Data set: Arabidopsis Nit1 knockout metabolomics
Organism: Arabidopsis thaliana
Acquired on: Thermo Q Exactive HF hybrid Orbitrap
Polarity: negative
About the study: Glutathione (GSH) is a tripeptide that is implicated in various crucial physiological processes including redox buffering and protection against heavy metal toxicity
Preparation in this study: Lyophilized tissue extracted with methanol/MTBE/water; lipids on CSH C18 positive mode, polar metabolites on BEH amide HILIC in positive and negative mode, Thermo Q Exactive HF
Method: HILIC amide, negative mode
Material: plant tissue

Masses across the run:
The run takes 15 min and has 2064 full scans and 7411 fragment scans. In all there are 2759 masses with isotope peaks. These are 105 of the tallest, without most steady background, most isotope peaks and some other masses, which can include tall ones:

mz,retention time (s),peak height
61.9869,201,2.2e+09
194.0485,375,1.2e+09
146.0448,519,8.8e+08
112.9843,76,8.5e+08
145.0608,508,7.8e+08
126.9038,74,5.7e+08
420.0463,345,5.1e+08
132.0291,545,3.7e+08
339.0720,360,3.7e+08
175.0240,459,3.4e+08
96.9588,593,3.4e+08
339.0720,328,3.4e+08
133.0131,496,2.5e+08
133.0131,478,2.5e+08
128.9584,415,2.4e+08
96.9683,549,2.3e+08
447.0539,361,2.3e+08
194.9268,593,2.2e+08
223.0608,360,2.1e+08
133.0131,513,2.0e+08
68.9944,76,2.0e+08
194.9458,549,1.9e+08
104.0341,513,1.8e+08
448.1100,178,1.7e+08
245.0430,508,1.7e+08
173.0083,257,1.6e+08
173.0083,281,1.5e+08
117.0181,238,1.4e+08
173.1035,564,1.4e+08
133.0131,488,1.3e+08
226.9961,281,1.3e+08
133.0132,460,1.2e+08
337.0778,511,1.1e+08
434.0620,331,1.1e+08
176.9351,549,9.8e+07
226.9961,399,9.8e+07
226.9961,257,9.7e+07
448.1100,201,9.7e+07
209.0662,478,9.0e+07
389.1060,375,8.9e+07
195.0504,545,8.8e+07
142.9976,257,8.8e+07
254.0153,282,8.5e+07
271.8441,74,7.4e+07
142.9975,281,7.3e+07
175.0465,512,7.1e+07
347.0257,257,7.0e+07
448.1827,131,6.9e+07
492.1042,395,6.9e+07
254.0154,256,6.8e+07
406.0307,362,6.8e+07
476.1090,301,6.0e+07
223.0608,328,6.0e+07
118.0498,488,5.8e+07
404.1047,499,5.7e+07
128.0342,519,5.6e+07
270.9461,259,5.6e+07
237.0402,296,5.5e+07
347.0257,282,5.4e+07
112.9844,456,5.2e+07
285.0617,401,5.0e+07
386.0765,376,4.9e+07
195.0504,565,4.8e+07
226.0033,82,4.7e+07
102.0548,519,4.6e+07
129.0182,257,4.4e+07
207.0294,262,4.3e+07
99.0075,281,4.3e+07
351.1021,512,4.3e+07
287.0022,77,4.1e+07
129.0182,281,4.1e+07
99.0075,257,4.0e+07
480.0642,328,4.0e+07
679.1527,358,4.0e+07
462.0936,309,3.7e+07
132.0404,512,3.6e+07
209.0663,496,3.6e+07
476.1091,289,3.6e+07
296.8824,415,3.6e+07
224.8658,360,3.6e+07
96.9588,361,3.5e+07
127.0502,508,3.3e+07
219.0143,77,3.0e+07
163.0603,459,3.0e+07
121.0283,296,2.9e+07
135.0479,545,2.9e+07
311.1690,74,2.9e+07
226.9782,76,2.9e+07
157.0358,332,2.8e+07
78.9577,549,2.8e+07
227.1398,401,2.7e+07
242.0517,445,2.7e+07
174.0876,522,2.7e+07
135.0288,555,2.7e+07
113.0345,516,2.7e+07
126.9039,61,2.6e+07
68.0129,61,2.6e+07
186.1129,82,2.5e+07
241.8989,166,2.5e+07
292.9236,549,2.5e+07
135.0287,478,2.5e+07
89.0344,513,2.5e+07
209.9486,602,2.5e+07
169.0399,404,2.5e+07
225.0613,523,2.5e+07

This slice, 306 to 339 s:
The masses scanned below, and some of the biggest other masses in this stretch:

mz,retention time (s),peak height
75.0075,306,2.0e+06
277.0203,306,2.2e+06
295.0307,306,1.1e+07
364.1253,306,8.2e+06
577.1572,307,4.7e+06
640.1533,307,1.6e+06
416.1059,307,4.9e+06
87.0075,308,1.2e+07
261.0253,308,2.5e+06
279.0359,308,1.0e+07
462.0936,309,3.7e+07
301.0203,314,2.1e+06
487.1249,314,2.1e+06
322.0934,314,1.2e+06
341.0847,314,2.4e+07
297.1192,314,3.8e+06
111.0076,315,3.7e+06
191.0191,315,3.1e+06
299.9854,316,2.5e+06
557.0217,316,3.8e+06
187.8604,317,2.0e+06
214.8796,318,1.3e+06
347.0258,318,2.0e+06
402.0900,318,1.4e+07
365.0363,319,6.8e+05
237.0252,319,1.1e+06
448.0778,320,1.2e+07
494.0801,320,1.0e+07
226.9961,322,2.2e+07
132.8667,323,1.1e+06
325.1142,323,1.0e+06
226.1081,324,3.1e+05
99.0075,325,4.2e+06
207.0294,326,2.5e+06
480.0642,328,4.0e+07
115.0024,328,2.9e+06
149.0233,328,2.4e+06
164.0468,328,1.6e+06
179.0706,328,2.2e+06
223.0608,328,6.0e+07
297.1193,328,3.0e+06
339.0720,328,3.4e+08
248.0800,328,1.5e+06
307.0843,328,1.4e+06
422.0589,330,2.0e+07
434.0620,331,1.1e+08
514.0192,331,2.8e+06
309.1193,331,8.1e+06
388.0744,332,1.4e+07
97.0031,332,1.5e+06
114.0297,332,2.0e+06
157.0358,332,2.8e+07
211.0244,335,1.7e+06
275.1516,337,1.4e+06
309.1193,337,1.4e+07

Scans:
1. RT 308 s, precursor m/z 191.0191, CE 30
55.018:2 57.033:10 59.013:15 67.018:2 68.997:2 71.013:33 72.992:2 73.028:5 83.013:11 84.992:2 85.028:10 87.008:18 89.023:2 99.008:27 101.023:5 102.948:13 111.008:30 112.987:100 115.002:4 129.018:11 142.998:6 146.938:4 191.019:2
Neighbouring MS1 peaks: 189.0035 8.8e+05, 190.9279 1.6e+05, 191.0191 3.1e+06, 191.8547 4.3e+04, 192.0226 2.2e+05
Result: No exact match. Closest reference: Dehydroascorbic acid, O=C1OC(C(O)CO)C(=O)C1=O ([M-H]- 173.0092), shifted by +18.0106 (+H2O). That gives C6H7O7-. The link is tentative.
Peak assignments: 55.018 C3H3O-; 57.033 C3H5O-; 59.013 C2H3O2-; 67.018 C4H3O-; 68.997 C3HO2-; 71.013 C3H3O2-; 72.992 C2HO3-; 73.028 C3H5O2-; 83.013 C4H3O2-; 84.992 C3HO3-; 85.028 C4H5O2-; 87.008 C3H3O3-; 89.023 C3H5O3-; 99.008 C4H3O3- loss of C2H4O4; 101.023 C4H5O3- loss of C2H2O4; 111.008 C5H3O3- loss of CH4O4; 112.987 C4HO4- loss of C2H6O3; 115.002 C4H3O4- loss of C2H4O3; 129.018 C5H5O4- loss of CH2O3; 142.998 C5H3O5- loss of CH4O2; 191.019 C6H7O7- (precursor)

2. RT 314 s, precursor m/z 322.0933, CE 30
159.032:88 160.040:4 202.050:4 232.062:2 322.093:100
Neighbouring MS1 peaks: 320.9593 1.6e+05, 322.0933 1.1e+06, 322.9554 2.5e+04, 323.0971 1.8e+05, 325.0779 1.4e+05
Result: C15H16NO7-; most likely C15H17NO7 as [M-H]-. No structure assigned. Likely class: Organooxygen compounds.
Peak assignments: 160.040 C9H6NO2-; 202.050 C11H8NO3-; 322.093 C15H16NO7- (precursor)
Chance of each structure for C15H17NO7 [M-H]-: OCC1OC(Oc2ccc(O)c3ncccc23)C(O)C(O)C1O (0.46); other (0.54)

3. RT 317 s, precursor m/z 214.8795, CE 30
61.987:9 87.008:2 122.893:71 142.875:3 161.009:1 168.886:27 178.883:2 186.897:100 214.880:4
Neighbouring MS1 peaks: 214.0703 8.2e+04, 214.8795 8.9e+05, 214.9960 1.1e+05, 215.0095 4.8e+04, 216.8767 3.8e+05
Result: Likely inorganic or metal-containing ion.

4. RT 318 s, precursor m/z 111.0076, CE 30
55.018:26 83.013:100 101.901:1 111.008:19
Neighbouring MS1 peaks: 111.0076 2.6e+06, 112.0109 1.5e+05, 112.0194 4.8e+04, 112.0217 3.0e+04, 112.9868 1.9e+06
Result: Tentative composition C5H3O3-.
Peak assignments: 55.018 C3H3O- loss of C2O2; 83.013 C4H3O2- loss of CO; 111.008 C5H3O3- (precursor)
Chance of each structure for C5H4O3 [M-H]-: 3-hydroxy-2H-pyran-2-one, O=c1occcc1O (0.17); other (0.83)

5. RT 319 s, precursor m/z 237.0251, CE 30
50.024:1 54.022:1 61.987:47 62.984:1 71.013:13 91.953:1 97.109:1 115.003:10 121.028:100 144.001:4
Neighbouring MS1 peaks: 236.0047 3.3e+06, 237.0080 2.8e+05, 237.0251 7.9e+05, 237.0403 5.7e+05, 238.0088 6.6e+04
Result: The ion is C7H9O9-. This ion alone may not settle the call. The spectrum may be mixed.

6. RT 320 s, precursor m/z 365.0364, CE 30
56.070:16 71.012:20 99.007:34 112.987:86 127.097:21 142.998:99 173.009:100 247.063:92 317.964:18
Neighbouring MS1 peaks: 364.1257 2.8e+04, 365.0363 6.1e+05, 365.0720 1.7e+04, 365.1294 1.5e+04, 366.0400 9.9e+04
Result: Tentative composition C12H13O13-. This ion alone may not settle the call.
Peak assignments: 71.012 C3H3O2-; 99.007 C4H3O3-; 112.987 C4HO4-; 142.998 C5H3O5-; 173.009 C6H5O6-

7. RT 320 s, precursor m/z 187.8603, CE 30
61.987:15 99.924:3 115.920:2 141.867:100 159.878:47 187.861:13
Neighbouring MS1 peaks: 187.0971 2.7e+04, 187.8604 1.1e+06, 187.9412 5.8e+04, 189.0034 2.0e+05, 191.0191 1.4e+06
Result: Likely inorganic or metal-containing ion.

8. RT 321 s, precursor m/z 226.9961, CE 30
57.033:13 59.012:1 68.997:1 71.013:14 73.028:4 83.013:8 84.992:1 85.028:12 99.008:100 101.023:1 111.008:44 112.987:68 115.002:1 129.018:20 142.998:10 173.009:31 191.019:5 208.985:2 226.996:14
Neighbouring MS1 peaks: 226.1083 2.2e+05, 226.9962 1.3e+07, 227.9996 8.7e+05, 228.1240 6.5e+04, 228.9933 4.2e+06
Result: C6H8ClO7-; most likely C6H9ClO7 as [M-H]-. No structure assigned.
Peak assignments: 57.033 C3H5O-; 71.013 C3H3O2-; 73.028 C3H5O2-; 83.013 C4H3O2-; 85.028 C4H5O2-; 99.008 C4H3O3-; 111.008 C5H3O3-; 112.987 C4HO4-; 129.018 C5H5O4- loss of CH3ClO3; 142.998 C5H3O5-; 173.009 C6H5O6-; 191.019 C6H7O7- loss of HCl; 226.996 C6H8ClO7- (precursor)
Chance of each structure: O=C1OC(C(O)CO)C2(O)OC12O as [M+Cl]- (0.08); 5-[(1S)-1,2-dihydroxyethyl]-4-hydroperoxyoxolane-2,3-dione, O=C1OC(C(O)CO)C(OO)C1=O as [M+Cl]- (0.07); 5-[(1S)-1,2-dihydroxyethyl]-3,3-dihydroxyoxolane-2,4-dione, O=C1OC(C(O)CO)C(=O)C1(O)O as [M+Cl]- (0.06); O=C(O)C(O)C(O)C(Cl)C(O)C(=O)O as [M-H]- (in silico) (0.04); other (0.75)

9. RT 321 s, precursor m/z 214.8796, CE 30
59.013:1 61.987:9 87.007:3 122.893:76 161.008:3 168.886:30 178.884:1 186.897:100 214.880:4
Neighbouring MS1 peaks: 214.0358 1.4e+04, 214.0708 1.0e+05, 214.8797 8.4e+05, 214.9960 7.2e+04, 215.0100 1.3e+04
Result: Likely inorganic or metal-containing ion.

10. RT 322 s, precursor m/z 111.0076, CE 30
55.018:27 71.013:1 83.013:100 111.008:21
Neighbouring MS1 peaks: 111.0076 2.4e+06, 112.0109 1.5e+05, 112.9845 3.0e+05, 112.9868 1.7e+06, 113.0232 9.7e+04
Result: C5H3O3-; most likely C5H4O3 as [M-H]-. No structure assigned. This scan alone may not settle the call.
Peak assignments: 55.018 C3H3O- loss of C2O2; 83.013 C4H3O2- loss of CO; 111.008 C5H3O3- (precursor)
Chance of each structure for C5H4O3 [M-H]-: 3-hydroxy-2H-pyran-2-one, O=c1occcc1O (0.12); 2-hydroxyfuran-3-carbaldehyde, O=Cc1ccoc1O (0.05); 5-hydroxyfuran-2-carbaldehyde, O=Cc1ccc(O)o1 (0.05); 3-hydroxyfuran-2-carbaldehyde, O=Cc1occc1O (0.04); 5-hydroxycyclopent-3-ene-1,2-dione, O=C1C=CC(O)C1=O (in silico) (0.03); other (0.71)

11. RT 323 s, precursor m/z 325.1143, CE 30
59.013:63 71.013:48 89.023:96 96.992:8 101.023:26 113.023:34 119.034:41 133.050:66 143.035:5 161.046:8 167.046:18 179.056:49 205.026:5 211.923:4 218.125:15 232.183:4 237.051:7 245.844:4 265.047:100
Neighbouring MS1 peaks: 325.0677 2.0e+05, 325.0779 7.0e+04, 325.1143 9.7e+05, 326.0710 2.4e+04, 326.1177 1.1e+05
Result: The ion is C12H21O10-.
Peak assignments: 59.013 C2H3O2-; 71.013 C3H3O2-; 89.023 C3H5O3-; 96.992 C4HO3-; 101.023 C4H5O3-; 113.023 C5H5O3-; 119.034 C4H7O4-; 133.050 C5H9O4-; 143.035 C6H7O4-; 179.056 C6H11O6-

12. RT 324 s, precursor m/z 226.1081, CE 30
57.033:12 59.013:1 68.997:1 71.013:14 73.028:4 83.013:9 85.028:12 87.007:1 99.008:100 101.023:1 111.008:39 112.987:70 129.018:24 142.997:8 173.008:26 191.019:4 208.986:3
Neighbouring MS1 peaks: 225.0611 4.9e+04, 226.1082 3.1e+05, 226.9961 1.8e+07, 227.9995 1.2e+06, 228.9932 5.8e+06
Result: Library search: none. Candidate ion formulas, none certain: C11H16NO4-, score 0.86. Under C11H16NO4-: fragments: 129.018 C5H5O4-, 112.987 C4HO4-, 111.008 C5H3O3-, 99.008 C4H3O3-, 85.028 C4H5O2-, 83.013 C4H3O2-, 73.028 C3H5O2-, 71.013 C3H3O2-, 57.033 C3H5O-.

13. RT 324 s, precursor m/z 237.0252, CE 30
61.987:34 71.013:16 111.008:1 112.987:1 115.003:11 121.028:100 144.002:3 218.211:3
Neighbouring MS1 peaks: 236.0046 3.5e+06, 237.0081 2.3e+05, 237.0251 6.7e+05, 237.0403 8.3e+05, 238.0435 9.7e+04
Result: The ion is C7H9O9-. This ion alone may not settle the call. The spectrum may be mixed.

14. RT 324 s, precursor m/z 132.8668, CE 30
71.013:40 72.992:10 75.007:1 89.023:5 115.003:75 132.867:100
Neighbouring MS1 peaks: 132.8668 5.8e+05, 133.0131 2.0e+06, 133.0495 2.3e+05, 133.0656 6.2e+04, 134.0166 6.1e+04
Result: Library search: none. No confident formula. The spectrum may be mixed.

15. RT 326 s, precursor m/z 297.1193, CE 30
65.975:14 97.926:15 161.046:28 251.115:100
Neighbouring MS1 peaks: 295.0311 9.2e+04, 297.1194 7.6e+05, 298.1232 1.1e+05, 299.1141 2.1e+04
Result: The ion is C11H21O9-. This scan alone may not settle the call.

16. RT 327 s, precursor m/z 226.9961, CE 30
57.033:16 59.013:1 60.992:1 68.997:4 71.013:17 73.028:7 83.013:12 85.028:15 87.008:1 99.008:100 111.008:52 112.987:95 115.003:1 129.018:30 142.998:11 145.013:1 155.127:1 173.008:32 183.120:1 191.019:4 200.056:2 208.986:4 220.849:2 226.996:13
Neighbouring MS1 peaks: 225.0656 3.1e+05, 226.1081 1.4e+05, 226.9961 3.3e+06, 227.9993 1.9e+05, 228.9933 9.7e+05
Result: C6H8ClO7-; most likely C6H9ClO7 as [M-H]-. No structure assigned.
Peak assignments: 57.033 C3H5O-; 71.013 C3H3O2-; 73.028 C3H5O2-; 83.013 C4H3O2-; 85.028 C4H5O2-; 99.008 C4H3O3-; 111.008 C5H3O3-; 112.987 C4HO4-; 129.018 C5H5O4- loss of CH3ClO3; 142.998 C5H3O5-; 173.008 C6H5O6-; 208.986 C6H6ClO6- loss of H2O; 226.996 C6H8ClO7- (precursor)
Chance of each structure: O=C1OC(C(O)CO)C2(O)OC12O as [M+Cl]- (0.08); 5-[(1S)-1,2-dihydroxyethyl]-4-hydroperoxyoxolane-2,3-dione, O=C1OC(C(O)CO)C(OO)C1=O as [M+Cl]- (0.07); 5-[(1S)-1,2-dihydroxyethyl]-3,3-dihydroxyoxolane-2,4-dione, O=C1OC(C(O)CO)C(=O)C1(O)O as [M+Cl]- (0.06); O=C(O)C(O)C(O)C(Cl)C(O)C(=O)O as [M-H]- (in silico) (0.04); other (0.75)

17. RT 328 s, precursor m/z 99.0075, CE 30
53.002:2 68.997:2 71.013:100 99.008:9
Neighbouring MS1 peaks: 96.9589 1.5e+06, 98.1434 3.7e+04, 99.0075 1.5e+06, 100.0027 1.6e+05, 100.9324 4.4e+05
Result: The ion is C4H3O3-.
Peak assignments: 71.013 C3H3O2- loss of CO; 99.008 C4H3O3- (precursor)

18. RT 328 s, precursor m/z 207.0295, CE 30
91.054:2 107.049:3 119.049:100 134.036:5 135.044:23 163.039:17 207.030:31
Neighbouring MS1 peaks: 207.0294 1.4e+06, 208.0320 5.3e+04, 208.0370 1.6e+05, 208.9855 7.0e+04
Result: C10H7O5-; most likely C10H8O5 as [M-H]-. No structure assigned.
Peak assignments: 119.049 C8H7O- loss of C2O4; 135.044 C8H7O2- loss of C2O3; 163.039 C9H7O3- loss of CO2; 207.030 C10H7O5- (precursor)

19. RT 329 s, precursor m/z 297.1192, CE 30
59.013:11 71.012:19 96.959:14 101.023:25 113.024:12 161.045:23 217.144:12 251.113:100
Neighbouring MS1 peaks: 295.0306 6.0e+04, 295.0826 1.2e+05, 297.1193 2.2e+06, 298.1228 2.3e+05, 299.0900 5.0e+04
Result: The ion is C11H21O9-.
Peak assignments: 59.013 C2H3O2-; 71.012 C3H3O2-; 101.023 C4H5O3-; 113.024 C5H5O3-; 161.045 C6H9O5-; 251.113 C10H19O7- loss of CH2O2

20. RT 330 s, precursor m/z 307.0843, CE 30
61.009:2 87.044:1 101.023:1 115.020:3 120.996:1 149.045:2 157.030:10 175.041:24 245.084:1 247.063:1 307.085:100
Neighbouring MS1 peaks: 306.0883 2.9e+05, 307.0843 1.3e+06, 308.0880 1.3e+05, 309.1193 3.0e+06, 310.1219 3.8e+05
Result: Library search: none. Candidate ion formulas, none certain: C12H19O7S-, score 0.45. Losses from the precursor: C5H8O4 to 175.041.

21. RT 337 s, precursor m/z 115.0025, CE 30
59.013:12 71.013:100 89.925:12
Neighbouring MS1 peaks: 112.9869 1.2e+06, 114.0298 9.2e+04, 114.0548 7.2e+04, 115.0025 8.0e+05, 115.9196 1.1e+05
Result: Tentative composition C4H3O4-. May be an in-source fragment.
Peak assignments: 59.013 C2H3O2- loss of C2O2; 71.013 C3H3O2- loss of CO2

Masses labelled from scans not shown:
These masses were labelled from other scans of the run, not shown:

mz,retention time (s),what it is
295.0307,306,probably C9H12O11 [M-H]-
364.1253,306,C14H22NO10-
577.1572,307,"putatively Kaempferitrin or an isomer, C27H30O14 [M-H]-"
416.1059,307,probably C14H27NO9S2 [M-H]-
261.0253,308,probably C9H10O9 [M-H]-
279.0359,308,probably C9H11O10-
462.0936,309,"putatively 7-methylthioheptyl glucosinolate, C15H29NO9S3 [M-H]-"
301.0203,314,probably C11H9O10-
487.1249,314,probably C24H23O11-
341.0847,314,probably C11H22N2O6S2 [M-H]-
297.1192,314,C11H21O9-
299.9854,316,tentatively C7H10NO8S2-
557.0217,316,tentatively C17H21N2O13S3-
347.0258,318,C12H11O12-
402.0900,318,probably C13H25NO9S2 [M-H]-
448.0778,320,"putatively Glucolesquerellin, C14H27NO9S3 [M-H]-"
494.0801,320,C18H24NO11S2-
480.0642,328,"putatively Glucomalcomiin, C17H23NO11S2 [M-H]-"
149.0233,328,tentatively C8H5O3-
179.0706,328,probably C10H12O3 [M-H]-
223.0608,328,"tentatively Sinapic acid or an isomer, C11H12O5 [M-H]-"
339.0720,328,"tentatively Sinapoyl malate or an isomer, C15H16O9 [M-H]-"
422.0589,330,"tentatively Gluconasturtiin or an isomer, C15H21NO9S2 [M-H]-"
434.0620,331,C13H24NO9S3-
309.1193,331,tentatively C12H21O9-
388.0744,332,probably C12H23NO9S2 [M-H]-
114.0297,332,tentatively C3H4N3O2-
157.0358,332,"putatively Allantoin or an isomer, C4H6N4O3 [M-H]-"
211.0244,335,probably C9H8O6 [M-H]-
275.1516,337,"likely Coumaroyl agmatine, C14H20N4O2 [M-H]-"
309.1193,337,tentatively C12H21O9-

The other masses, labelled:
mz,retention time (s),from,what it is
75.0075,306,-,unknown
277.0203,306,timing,probably [M-H-H2O]- of the molecule that gives 295.0307 (C9H12O11)
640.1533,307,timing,probably [M+NO3]- of the molecule that gives 577.1572 (putatively Kaempferitrin or an isomer)
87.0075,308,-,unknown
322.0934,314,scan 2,probably C15H17NO7 [M-H]-
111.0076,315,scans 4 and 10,probably C5H4O3 [M-H]-
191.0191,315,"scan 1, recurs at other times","C6H7O7- (perhaps background, or a peak's tail)"
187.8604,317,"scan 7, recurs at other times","probably an inorganic or metal-containing ion (perhaps background, or a peak's tail)"
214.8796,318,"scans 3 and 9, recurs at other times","probably an inorganic or metal-containing ion (perhaps background, or a peak's tail)"
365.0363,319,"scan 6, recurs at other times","tentatively C12H13O13- (perhaps background, or a peak's tail)"
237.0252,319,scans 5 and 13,probably C7H9O9- (the spectrum may be mixed)
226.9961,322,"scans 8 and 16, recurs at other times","probably C6H9ClO7 [M-H]- (perhaps background, or a peak's tail)"
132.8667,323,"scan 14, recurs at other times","unknown (perhaps background, or a peak's tail)"
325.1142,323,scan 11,C12H21O10-
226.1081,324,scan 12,unknown
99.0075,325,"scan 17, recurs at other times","C4H3O3- (perhaps background, or a peak's tail)"
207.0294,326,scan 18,probably C10H8O5 [M-H]-
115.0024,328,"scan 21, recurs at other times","tentatively C4H3O4- (perhaps background, or a peak's tail)"
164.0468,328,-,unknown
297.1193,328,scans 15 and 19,probably C11H21O9-
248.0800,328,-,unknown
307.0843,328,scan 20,unknown
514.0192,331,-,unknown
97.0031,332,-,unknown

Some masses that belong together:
- At 306 s, 2 masses probably come from one molecule, C9H12O11: 295.0307 [M-H]- and 277.0203 [M-H-H2O]-.
- At 307 s, 2 masses probably come from one molecule, putatively Kaempferitrin or an isomer (C27H30O14): 577.1572 [M-H]- and 640.1533 [M+NO3]-.